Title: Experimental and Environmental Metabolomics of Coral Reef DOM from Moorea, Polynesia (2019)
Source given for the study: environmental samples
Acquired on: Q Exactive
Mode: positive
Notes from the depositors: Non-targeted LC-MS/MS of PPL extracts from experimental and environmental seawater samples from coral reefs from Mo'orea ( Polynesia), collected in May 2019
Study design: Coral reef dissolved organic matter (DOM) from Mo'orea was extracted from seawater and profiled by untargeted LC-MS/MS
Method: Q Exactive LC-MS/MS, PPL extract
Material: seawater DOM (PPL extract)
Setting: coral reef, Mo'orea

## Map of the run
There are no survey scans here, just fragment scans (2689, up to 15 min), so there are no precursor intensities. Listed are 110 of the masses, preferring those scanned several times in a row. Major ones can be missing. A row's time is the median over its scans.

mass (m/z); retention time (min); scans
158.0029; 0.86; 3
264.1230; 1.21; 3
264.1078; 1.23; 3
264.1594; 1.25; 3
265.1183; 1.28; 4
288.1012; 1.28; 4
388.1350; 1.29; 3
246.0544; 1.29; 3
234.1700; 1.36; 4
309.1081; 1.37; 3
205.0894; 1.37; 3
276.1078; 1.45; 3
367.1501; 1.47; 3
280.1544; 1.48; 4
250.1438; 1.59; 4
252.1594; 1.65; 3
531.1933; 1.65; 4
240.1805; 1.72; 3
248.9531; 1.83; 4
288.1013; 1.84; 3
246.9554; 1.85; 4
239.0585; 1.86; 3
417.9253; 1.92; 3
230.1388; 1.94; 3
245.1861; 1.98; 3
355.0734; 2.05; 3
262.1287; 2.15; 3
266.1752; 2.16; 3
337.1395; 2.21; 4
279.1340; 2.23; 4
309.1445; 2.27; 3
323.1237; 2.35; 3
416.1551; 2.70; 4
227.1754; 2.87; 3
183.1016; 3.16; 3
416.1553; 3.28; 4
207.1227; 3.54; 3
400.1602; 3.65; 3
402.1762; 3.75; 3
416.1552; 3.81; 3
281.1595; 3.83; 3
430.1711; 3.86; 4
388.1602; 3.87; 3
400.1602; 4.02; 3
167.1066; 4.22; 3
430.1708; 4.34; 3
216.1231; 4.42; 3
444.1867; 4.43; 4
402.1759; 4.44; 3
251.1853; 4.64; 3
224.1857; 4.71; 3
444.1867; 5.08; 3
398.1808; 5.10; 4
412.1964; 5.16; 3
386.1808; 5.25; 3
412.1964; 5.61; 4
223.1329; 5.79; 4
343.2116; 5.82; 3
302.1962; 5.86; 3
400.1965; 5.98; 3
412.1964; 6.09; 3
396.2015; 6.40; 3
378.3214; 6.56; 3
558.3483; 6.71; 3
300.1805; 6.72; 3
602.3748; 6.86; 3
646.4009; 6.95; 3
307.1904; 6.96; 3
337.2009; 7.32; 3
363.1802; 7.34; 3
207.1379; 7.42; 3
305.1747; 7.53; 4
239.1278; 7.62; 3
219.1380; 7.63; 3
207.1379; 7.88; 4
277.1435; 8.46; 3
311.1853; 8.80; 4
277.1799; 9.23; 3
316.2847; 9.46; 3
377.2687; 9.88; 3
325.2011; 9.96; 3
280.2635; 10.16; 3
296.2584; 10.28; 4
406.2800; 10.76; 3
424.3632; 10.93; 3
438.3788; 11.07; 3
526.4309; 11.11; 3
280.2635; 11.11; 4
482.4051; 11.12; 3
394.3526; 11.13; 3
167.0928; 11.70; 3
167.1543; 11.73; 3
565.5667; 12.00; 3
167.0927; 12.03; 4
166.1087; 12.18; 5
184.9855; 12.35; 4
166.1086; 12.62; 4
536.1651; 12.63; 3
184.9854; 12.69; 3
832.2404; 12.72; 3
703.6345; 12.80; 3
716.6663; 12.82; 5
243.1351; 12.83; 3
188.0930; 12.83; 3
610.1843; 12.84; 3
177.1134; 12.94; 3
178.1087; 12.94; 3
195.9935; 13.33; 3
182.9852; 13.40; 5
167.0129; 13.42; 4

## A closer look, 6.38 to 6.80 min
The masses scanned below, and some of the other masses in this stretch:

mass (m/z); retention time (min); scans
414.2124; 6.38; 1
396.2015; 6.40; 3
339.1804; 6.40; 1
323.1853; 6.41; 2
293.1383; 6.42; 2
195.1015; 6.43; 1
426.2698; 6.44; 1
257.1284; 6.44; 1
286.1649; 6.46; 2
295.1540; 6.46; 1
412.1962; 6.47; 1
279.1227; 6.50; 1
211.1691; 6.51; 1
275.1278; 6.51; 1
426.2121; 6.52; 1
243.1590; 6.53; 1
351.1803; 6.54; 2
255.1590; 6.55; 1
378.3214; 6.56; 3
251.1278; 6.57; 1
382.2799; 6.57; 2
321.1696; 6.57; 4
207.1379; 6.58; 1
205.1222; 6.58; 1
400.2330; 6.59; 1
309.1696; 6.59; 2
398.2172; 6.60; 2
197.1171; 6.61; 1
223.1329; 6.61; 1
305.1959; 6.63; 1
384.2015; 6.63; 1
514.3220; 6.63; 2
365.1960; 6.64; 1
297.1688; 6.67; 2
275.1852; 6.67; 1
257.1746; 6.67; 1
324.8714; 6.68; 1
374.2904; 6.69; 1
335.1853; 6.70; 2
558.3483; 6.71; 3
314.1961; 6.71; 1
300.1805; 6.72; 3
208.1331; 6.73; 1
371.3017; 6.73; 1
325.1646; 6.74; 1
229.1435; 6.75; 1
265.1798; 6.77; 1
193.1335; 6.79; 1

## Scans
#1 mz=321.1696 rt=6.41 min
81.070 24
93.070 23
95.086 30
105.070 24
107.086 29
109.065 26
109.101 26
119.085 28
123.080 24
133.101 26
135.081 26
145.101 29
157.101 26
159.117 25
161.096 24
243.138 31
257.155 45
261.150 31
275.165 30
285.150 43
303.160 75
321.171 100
Likely formula C18H24O5 ([M+H]+, ion C18H25O5+).
Peak formulas, by exact mass:
  321.171: C18H25O5+ (precursor)
  285.150: C18H21O3+ (2 H2O lost)
  257.155: C17H21O2+ (CH2O2 + H2O lost)
  243.138: C16H19O2+ (C2H6O3 lost)
  161.096: C11H13O+
  159.117: C12H15+
  157.101: C12H13+
  145.101: C11H13+
  135.081: C9H11O+
  133.101: C10H13+
  123.080: C8H11O+
  119.085: C9H11+
  109.101: C8H13+
  109.065: C7H9O+
  107.086: C8H11+
  105.070: C8H9+
  95.086: C7H11+
  93.070: C7H9+
  81.070: C6H9+

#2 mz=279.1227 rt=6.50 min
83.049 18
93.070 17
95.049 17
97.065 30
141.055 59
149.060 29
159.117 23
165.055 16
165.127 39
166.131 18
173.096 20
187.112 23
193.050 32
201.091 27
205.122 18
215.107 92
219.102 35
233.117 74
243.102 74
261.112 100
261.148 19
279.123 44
Composition C15H19O5+; not identified further.
Peak formulas, by exact mass:
  279.123: C15H19O5+ (precursor)
  261.112: C15H17O4+ (H2O lost)
  243.102: C15H15O3+ (2 H2O lost)
  233.117: C14H17O3+ (CH2O2 lost)
  219.102: C13H15O3+ (C2H4O2 lost)
  215.107: C14H15O2+ (CH2O2 + H2O lost)
  205.122: C13H17O2+ (C2H2O3 lost)
  201.091: C13H13O2+ (C2H6O3 lost)
  193.050: C10H9O4+ (C5H10O lost)
  187.112: C13H15O+ (C2H4O4 lost)
  173.096: C12H13O+
  165.127: C11H17O+
  165.055: C9H9O3+
  159.117: C12H15+
  149.060: C9H9O2+
  141.055: C7H9O3+
  97.065: C6H9O+
  95.049: C6H7O+
  93.070: C7H9+
  83.049: C5H7O+

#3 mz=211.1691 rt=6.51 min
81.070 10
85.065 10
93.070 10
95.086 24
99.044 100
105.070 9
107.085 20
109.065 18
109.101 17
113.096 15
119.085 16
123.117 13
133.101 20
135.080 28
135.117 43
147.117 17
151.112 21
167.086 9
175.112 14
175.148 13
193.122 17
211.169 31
Composition C13H23O2+; not identified further.
Peak formulas, by exact mass:
  211.169: C13H23O2+ (precursor)
  175.148: C13H19+ (2 H2O lost)
  151.112: C10H15O+ (C3H8O lost)
  147.117: C11H15+
  135.117: C10H15+ (C3H8O2 lost)
  133.101: C10H13+
  123.117: C9H15+ (C4H8O2 lost)
  113.096: C7H13O+ (C6H10O lost)
  109.101: C8H13+
  109.065: C7H9O+
  107.085: C8H11+
  105.070: C8H9+
  99.044: C5H7O2+
  95.086: C7H11+
  93.070: C7H9+
  85.065: C5H9O+
  81.070: C6H9+

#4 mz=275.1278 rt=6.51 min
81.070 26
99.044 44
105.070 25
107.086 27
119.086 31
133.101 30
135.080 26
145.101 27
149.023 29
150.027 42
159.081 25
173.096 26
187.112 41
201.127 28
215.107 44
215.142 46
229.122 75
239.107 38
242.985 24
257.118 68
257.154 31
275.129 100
Composition C16H19O4+; not identified further.
Peak formulas, by exact mass:
  275.129: C16H19O4+ (precursor)
  257.118: C16H17O3+ (H2O lost)
  239.107: C16H15O2+ (2 H2O lost)
  229.122: C15H17O2+ (CH2O2 lost)
  215.107: C14H15O2+ (C2H4O2 lost)
  201.127: C14H17O+ (C2H2O3 lost)
  187.112: C13H15O+ (C3H4O3 lost)
  173.096: C12H13O+
  159.081: C11H11O+
  149.023: C8H5O3+
  145.101: C11H13+
  135.080: C9H11O+
  133.101: C10H13+
  119.086: C9H11+
  107.086: C8H11+
  105.070: C8H9+
  99.044: C5H7O2+
  81.070: C6H9+

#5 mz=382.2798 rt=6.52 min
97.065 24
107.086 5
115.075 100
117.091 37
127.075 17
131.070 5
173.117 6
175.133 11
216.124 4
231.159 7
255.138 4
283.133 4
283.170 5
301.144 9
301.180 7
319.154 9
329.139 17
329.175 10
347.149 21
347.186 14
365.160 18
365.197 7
Likely formula C18H36O7 ([M+NH4]+, ion C18H40NO7+).
Peak formulas, by exact mass:
  175.133: C9H19O3+
  173.117: C9H17O3+
  131.070: C6H11O3+
  127.075: C7H11O2+
  117.091: C6H13O2+
  115.075: C6H11O2+
  107.086: C8H11+
  97.065: C6H9O+

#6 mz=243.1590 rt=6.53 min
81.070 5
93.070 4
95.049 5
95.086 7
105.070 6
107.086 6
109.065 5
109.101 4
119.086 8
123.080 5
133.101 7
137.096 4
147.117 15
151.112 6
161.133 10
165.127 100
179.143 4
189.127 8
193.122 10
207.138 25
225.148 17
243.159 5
Likely formula C13H22O4 ([M+H]+, ion C13H23O4+).
Peak formulas, by exact mass:
  243.159: C13H23O4+ (precursor)
  225.148: C13H21O3+ (H2O lost)
  207.138: C13H19O2+ (2 H2O lost)
  193.122: C12H17O2+
  189.127: C13H17O+ (3 H2O lost)
  165.127: C11H17O+ (C2H6O3 lost)
  161.133: C12H17+
  151.112: C10H15O+ (C3H8O3 lost)
  147.117: C11H15+
  133.101: C10H13+
  123.080: C8H11O+
  119.086: C9H11+
  109.101: C8H13+
  109.065: C7H9O+
  107.086: C8H11+
  105.070: C8H9+
  95.086: C7H11+
  95.049: C6H7O+
  81.070: C6H9+

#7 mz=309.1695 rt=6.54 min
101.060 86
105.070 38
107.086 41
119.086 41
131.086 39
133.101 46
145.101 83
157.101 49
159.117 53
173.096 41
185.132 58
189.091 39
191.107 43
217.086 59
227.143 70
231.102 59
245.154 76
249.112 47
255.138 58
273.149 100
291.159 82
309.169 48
Likely formula C17H24O5 ([M+H]+, ion C17H25O5+).
Peak formulas, by exact mass:
  309.169: C17H25O5+ (precursor)
  291.159: C17H23O4+ (H2O lost)
  273.149: C17H21O3+ (2 H2O lost)
  255.138: C17H19O2+ (3 H2O lost)
  249.112: C14H17O4+ (C3H8O lost)
  245.154: C16H21O2+ (CH2O2 + H2O lost)
  231.102: C14H15O3+
  227.143: C16H19O+
  191.107: C12H15O2+
  189.091: C12H13O2+
  185.132: C14H17+
  173.096: C12H13O+
  159.117: C12H15+
  157.101: C12H13+
  145.101: C11H13+
  133.101: C10H13+
  131.086: C10H11+
  119.086: C9H11+
  107.086: C8H11+
  105.070: C8H9+
  101.060: C5H9O2+

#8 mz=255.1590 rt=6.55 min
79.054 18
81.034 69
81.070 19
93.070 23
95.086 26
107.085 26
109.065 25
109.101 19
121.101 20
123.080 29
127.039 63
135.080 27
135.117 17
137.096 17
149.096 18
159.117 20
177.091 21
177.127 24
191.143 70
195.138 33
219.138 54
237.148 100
Composition C14H23O4+; not identified further.
Peak formulas, by exact mass:
  237.148: C14H21O3+ (H2O lost)
  219.138: C14H19O2+ (2 H2O lost)
  195.138: C12H19O2+ (C2H4O2 lost)
  191.143: C13H19O+ (CH2O2 + H2O lost)
  177.127: C12H17O+ (C2H6O3 lost)
  177.091: C11H13O2+
  159.117: C12H15+
  149.096: C10H13O+
  137.096: C9H13O+
  135.117: C10H15+
  135.080: C9H11O+
  127.039: C6H7O3+
  123.080: C8H11O+
  109.101: C8H13+
  109.065: C7H9O+
  107.085: C8H11+
  95.086: C7H11+
  93.070: C7H9+
  81.070: C6H9+
  81.034: C5H5O+
  79.054: C6H7+

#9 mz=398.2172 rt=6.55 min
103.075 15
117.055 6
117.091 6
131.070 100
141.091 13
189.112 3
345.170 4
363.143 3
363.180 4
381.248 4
Likely formula C20H28O7 ([M+NH4]+, ion C20H32NO7+).
Peak formulas, by exact mass:
  363.180: C20H27O6+ (H2O + NH3 lost)
  141.091: C8H13O2+
  131.070: C6H11O3+
  117.091: C6H13O2+
  117.055: C5H9O3+
  103.075: C5H11O2+

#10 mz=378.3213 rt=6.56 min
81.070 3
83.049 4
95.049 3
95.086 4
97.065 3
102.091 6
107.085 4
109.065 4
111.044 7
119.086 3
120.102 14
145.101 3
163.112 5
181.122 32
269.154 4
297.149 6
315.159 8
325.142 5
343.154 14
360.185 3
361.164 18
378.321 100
Small ions: 163.112 C11H15O+, 145.101 C11H13+, 120.102 C5H14NO2+, 119.086 C9H11+, 111.044 C6H7O2+, 109.065 C7H9O+, 107.085 C8H11+, 102.091 C5H12NO+, 97.065 C6H9O+, 95.086 C7H11+, 95.049 C6H7O+, 83.049 C5H7O+, 81.070 C6H9+. Formula: undetermined. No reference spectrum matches.

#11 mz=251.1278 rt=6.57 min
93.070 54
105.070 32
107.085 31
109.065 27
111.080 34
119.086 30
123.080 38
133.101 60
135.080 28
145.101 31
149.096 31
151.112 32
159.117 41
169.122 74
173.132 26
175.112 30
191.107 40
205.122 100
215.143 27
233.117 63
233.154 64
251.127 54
Composition C14H19O4+; not identified further.
Peak formulas, by exact mass:
  251.127: C14H19O4+ (precursor)
  233.117: C14H17O3+ (H2O lost)
  205.122: C13H17O2+ (CH2O2 lost)
  191.107: C12H15O2+ (C2H4O2 lost)
  175.112: C12H15O+ (C2H4O3 lost)
  173.132: C13H17+ (CH2O4 lost)
  169.122: C10H17O2+ (C4H2O2 lost)
  159.117: C12H15+ (C2H4O4 lost)
  151.112: C10H15O+
  149.096: C10H13O+
  145.101: C11H13+
  135.080: C9H11O+
  133.101: C10H13+
  123.080: C8H11O+
  119.086: C9H11+
  111.080: C7H11O+
  109.065: C7H9O+
  107.085: C8H11+
  105.070: C8H9+
  93.070: C7H9+

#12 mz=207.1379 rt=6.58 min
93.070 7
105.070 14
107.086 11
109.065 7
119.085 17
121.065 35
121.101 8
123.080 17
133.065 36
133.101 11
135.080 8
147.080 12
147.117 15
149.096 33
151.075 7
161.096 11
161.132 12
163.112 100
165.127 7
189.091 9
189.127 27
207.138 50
Elutes with scan 6, and the two masses fit one molecule, C13H22O4, as [M+H]+ there and [M+H-2H2O]+ here. That would make the ion C13H19O2+.
Peak formulas, by exact mass:
  207.138: C13H19O2+ (precursor)
  189.127: C13H17O+ (H2O lost)
  165.127: C11H17O+ (C2H2O lost)
  163.112: C11H15O+ (C2H4O lost)
  161.132: C12H17+ (CH2O2 lost)
  161.096: C11H13O+ (C2H6O lost)
  151.075: C9H11O2+ (C4H8 lost)
  149.096: C10H13O+ (C3H6O lost)
  147.117: C11H15+ (C2H4O2 lost)
  147.080: C10H11O+ (C3H8O lost)
  135.080: C9H11O+ (C4H8O lost)
  133.101: C10H13+ (C3H6O2 lost)
  133.065: C9H9O+ (C4H10O lost)
  123.080: C8H11O+ (C5H8O lost)
  121.065: C8H9O+ (C5H10O lost)
  119.085: C9H11+ (C4H8O2 lost)
  109.065: C7H9O+ (C6H10O lost)
  107.086: C8H11+
  105.070: C8H9+
  93.070: C7H9+

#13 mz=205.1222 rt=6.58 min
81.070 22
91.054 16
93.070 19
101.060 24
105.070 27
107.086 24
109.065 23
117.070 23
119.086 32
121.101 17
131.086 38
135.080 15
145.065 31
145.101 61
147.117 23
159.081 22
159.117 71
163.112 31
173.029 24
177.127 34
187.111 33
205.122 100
Composition C13H17O2+; not identified further.
Peak formulas, by exact mass:
  205.122: C13H17O2+ (precursor)
  187.111: C13H15O+ (H2O lost)
  177.127: C12H17O+ (CO lost)
  163.112: C11H15O+ (C2H2O lost)
  159.117: C12H15+ (CH2O2 lost)
  159.081: C11H11O+ (C2H6O lost)
  147.117: C11H15+ (C2H2O2 lost)
  145.101: C11H13+ (C2H4O2 lost)
  145.065: C10H9O+ (C3H8O lost)
  135.080: C9H11O+ (C4H6O lost)
  131.086: C10H11+ (C3H6O2 lost)
  119.086: C9H11+ (C4H6O2 lost)
  117.070: C9H9+ (C4H8O2 lost)
  109.065: C7H9O+ (C6H8O lost)
  107.086: C8H11+ (C5H6O2 lost)
  105.070: C8H9+
  101.060: C5H9O2+
  93.070: C7H9+
  91.054: C7H7+
  81.070: C6H9+

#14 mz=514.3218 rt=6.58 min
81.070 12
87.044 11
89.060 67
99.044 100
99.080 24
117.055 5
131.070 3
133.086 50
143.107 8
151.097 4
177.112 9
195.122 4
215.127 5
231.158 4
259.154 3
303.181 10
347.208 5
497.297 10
Likely formula C23H44O11 ([M+NH4]+, ion C23H48NO11+).
Peak formulas, by exact mass:
  497.297: C23H45O11+ (NH3 lost)
  215.127: C11H19O4+
  195.122: C8H19O5+
  177.112: C8H17O4+
  143.107: C8H15O2+
  133.086: C6H13O3+
  117.055: C5H9O3+
  99.080: C6H11O+
  99.044: C5H7O2+
  89.060: C4H9O2+
  87.044: C4H7O2+
  81.070: C6H9+

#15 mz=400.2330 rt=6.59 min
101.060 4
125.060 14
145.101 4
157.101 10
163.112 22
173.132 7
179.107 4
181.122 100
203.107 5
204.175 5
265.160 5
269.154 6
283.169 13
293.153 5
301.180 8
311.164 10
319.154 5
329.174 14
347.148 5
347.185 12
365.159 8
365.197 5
Likely formula C20H30O7 ([M+NH4]+, ion C20H34NO7+). A better scan would help confirm this.
Peak formulas, by exact mass:
  365.197: C20H29O6+ (H2O + NH3 lost)
  347.185: C20H27O5+ (2 H2O + NH3 lost)
  329.174: C20H25O4+
  319.154: C18H23O5+
  311.164: C20H23O3+
  301.180: C19H25O3+
  283.169: C19H23O2+
  269.154: C18H21O2+
  265.160: C19H21O+
  204.175: C14H22N+
  203.107: C13H15O2+
  181.122: C11H17O2+
  173.132: C13H17+
  163.112: C11H15O+
  157.101: C12H13+
  145.101: C11H13+
  125.060: C7H9O2+

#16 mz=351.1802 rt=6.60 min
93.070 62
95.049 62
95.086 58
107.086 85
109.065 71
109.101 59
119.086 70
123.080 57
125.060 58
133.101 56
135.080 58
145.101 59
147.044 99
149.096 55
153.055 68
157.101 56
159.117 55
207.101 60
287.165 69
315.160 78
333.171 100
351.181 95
Composition C19H27O6+; not identified further.
Peak formulas, by exact mass:
  351.181: C19H27O6+ (precursor)
  333.171: C19H25O5+ (H2O lost)
  315.160: C19H23O4+ (2 H2O lost)
  287.165: C18H23O3+ (CH2O2 + H2O lost)
  207.101: C12H15O3+
  159.117: C12H15+
  157.101: C12H13+
  153.055: C8H9O3+
  149.096: C10H13O+
  147.044: C9H7O2+
  145.101: C11H13+
  135.080: C9H11O+
  133.101: C10H13+
  125.060: C7H9O2+
  123.080: C8H11O+
  119.086: C9H11+
  109.101: C8H13+
  109.065: C7H9O+
  107.086: C8H11+
  95.086: C7H11+
  95.049: C6H7O+
  93.070: C7H9+

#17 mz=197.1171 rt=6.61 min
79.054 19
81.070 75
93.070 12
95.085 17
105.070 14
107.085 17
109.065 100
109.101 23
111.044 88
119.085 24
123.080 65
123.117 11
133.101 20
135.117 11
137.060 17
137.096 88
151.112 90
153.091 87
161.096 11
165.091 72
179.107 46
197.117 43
Composition C11H17O3+; not identified further.
Peak formulas, by exact mass:
  197.117: C11H17O3+ (precursor)
  179.107: C11H15O2+ (H2O lost)
  165.091: C10H13O2+ (CH4O lost)
  161.096: C11H13O+ (2 H2O lost)
  153.091: C9H13O2+ (C2H4O lost)
  151.112: C10H15O+ (CH2O2 lost)
  137.096: C9H13O+ (C2H4O2 lost)
  137.060: C8H9O2+ (C3H8O lost)
  135.117: C10H15+ (CH2O3 lost)
  133.101: C10H13+ (CH2O2 + H2O lost)
  123.117: C9H15+ (C2H2O3 lost)
  123.080: C8H11O+ (C3H6O2 lost)
  119.085: C9H11+ (C2H6O3 lost)
  111.044: C6H7O2+ (C5H10O lost)
  109.101: C8H13+ (C3H4O3 lost)
  109.065: C7H9O+ (C4H8O2 lost)
  107.085: C8H11+ (C3H6O3 lost)
  105.070: C8H9+ (C3H8O3 lost)
  95.085: C7H11+
  93.070: C7H9+
  81.070: C6H9+
  79.054: C6H7+

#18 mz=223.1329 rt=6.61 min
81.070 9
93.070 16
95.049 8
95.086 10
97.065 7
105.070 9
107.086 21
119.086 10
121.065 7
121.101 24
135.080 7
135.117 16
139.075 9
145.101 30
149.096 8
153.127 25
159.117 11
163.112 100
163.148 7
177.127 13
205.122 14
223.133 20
Composition C13H19O3+; not identified further.
Peak formulas, by exact mass:
  223.133: C13H19O3+ (precursor)
  205.122: C13H17O2+ (H2O lost)
  177.127: C12H17O+ (CH2O2 lost)
  163.112: C11H15O+ (C2H4O2 lost)
  159.117: C12H15+ (CH2O2 + H2O lost)
  153.127: C10H17O+ (C3H2O2 lost)
  149.096: C10H13O+ (C3H6O2 lost)
  145.101: C11H13+ (C2H6O3 lost)
  139.075: C8H11O2+ (C5H8O lost)
  135.117: C10H15+ (C3H4O3 lost)
  135.080: C9H11O+ (C4H8O2 lost)
  121.065: C8H9O+
  119.086: C9H11+
  107.086: C8H11+
  105.070: C8H9+
  97.065: C6H9O+
  95.086: C7H11+
  95.049: C6H7O+
  93.070: C7H9+
  81.070: C6H9+

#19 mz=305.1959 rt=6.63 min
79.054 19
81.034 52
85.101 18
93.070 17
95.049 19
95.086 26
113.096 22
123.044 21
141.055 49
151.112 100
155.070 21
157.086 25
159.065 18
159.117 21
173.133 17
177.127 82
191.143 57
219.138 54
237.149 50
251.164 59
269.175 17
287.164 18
Likely formula C15H28O6 ([M+H]+, ion C15H29O6+).
Peak formulas, by exact mass:
  269.175: C15H25O4+ (2 H2O lost)
  251.164: C15H23O3+ (3 H2O lost)
  237.149: C14H21O3+
  219.138: C14H19O2+
  191.143: C13H19O+
  177.127: C12H17O+
  173.133: C13H17+
  159.117: C12H15+
  159.065: C7H11O4+
  157.086: C8H13O3+
  155.070: C8H11O3+
  151.112: C10H15O+
  141.055: C7H9O3+
  123.044: C7H7O2+
  113.096: C7H13O+
  95.086: C7H11+
  95.049: C6H7O+
  93.070: C7H9+
  85.101: C6H13+
  81.034: C5H5O+
  79.054: C6H7+

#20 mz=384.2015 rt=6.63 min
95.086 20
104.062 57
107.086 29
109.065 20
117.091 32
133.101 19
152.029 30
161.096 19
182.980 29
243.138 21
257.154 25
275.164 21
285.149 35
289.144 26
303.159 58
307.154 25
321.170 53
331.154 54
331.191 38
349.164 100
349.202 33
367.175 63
Composition C19H30NO7+; not identified further.
Peak formulas, by exact mass:
  367.175: C19H27O7+ (NH3 lost)
  349.164: C19H25O6+ (H2O + NH3 lost)
  331.154: C19H23O5+ (2 H2O + NH3 lost)
  321.170: C18H25O5+ (CH5NO2 lost)
  307.154: C17H23O5+ (C2H7NO2 lost)
  303.159: C18H23O4+
  289.144: C17H21O4+
  285.149: C18H21O3+
  275.164: C17H23O3+
  257.154: C17H21O2+
  243.138: C16H19O2+
  161.096: C11H13O+
  133.101: C10H13+
  117.091: C6H13O2+
  109.065: C7H9O+
  107.086: C8H11+
  104.062: C8H8+•
  95.086: C7H11+

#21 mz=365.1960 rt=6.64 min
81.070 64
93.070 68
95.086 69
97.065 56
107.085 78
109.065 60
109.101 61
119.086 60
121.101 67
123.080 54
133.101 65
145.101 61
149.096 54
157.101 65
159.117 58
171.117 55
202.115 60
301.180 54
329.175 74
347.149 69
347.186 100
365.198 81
Appears at about the same time as scan 15, and together they fit one molecule, C20H30O7, as [M+NH4]+ there and [M+H-H2O]+ here. So this ion is probably C20H29O6+.
Peak formulas, by exact mass:
  365.198: C20H29O6+ (precursor)
  347.186: C20H27O5+ (H2O lost)
  329.175: C20H25O4+ (2 H2O lost)
  301.180: C19H25O3+ (CH2O2 + H2O lost)
  171.117: C13H15+
  159.117: C12H15+
  157.101: C12H13+
  149.096: C10H13O+
  145.101: C11H13+
  133.101: C10H13+
  123.080: C8H11O+
  119.086: C9H11+
  109.101: C8H13+
  109.065: C7H9O+
  107.085: C8H11+
  97.065: C6H9O+
  95.086: C7H11+
  93.070: C7H9+
  81.070: C6H9+

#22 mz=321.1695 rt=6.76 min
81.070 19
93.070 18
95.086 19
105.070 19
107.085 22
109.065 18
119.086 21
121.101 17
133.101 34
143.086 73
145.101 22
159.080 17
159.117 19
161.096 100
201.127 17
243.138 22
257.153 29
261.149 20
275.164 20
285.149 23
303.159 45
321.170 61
Likely formula C18H24O5 ([M+H]+, ion C18H25O5+).
Peak formulas, by exact mass:
  321.170: C18H25O5+ (precursor)
  303.159: C18H23O4+ (H2O lost)
  285.149: C18H21O3+ (2 H2O lost)
  275.164: C17H23O3+ (CH2O2 lost)
  261.149: C16H21O3+ (C2H4O2 lost)
  257.153: C17H21O2+ (CH2O2 + H2O lost)
  243.138: C16H19O2+ (C2H6O3 lost)
  201.127: C14H17O+
  161.096: C11H13O+
  159.117: C12H15+
  159.080: C11H11O+
  145.101: C11H13+
  143.086: C11H11+
  133.101: C10H13+
  119.086: C9H11+
  109.065: C7H9O+
  107.085: C8H11+
  105.070: C8H9+
  95.086: C7H11+
  93.070: C7H9+
  81.070: C6H9+

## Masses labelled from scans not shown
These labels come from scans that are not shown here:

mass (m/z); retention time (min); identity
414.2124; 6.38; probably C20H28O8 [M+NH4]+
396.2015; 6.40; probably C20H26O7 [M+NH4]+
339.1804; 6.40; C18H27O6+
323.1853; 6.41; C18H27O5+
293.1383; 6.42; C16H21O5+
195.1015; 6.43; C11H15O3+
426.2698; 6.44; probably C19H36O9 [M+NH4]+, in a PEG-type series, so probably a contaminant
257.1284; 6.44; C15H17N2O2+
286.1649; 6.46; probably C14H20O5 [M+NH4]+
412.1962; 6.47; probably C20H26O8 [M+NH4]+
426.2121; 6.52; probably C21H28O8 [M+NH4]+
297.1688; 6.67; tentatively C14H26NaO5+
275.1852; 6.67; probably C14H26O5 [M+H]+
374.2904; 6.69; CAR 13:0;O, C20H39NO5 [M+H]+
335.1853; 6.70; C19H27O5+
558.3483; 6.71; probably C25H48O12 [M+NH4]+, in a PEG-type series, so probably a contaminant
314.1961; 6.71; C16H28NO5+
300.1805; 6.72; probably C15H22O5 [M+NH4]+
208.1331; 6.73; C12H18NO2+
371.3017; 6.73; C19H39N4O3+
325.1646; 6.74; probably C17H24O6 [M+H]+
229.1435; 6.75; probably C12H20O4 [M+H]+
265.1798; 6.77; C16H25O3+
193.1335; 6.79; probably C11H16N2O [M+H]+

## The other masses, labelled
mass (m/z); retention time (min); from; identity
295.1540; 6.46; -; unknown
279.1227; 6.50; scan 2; C15H19O5+
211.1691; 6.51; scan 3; C13H23O2+
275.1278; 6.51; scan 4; C16H19O4+
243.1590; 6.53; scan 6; probably C13H22O4 [M+H]+
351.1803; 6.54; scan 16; C19H27O6+
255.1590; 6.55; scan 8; C14H23O4+
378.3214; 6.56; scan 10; unknown
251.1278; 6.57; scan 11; C14H19O4+
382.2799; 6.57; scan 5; probably C18H36O7 [M+NH4]+
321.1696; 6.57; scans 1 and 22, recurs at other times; probably C18H24O5 [M+H]+ (perhaps background, or a peak's tail)
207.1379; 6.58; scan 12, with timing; probably [M+H-2H2O]+ of the molecule that gives 243.1590 (C13H22O4)
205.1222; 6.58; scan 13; C13H17O2+
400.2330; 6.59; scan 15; probably C20H30O7 [M+NH4]+
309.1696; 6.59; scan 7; probably C17H24O5 [M+H]+
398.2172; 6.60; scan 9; probably C20H28O7 [M+NH4]+
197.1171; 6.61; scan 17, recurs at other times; C11H17O3+ (perhaps background, or a peak's tail)
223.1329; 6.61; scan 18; C13H19O3+
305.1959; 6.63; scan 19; probably C15H28O6 [M+H]+
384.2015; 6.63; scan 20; C19H30NO7+
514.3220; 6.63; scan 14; probably C23H44O11 [M+NH4]+, in a PEG-type series, so probably a contaminant
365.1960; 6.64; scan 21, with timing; probably [M+H-H2O]+ of the molecule that gives 400.2330 (C20H30O7)
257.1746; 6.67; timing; probably [M+H-H2O]+ of the molecule that gives 275.1852 (C14H26O5)
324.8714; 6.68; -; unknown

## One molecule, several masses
- At 6.53 min, 2 masses probably come from one molecule, C13H22O4: 243.1590 [M+H]+ and 207.1379 [M+H-2H2O]+.
- At 6.59 min, 2 masses probably come from one molecule, C20H30O7: 400.2330 [M+NH4]+ and 365.1960 [M+H-H2O]+.
- At 6.67 min, 2 masses probably come from one molecule, C14H26O5: 275.1852 [M+H]+ and 257.1746 [M+H-H2O]+.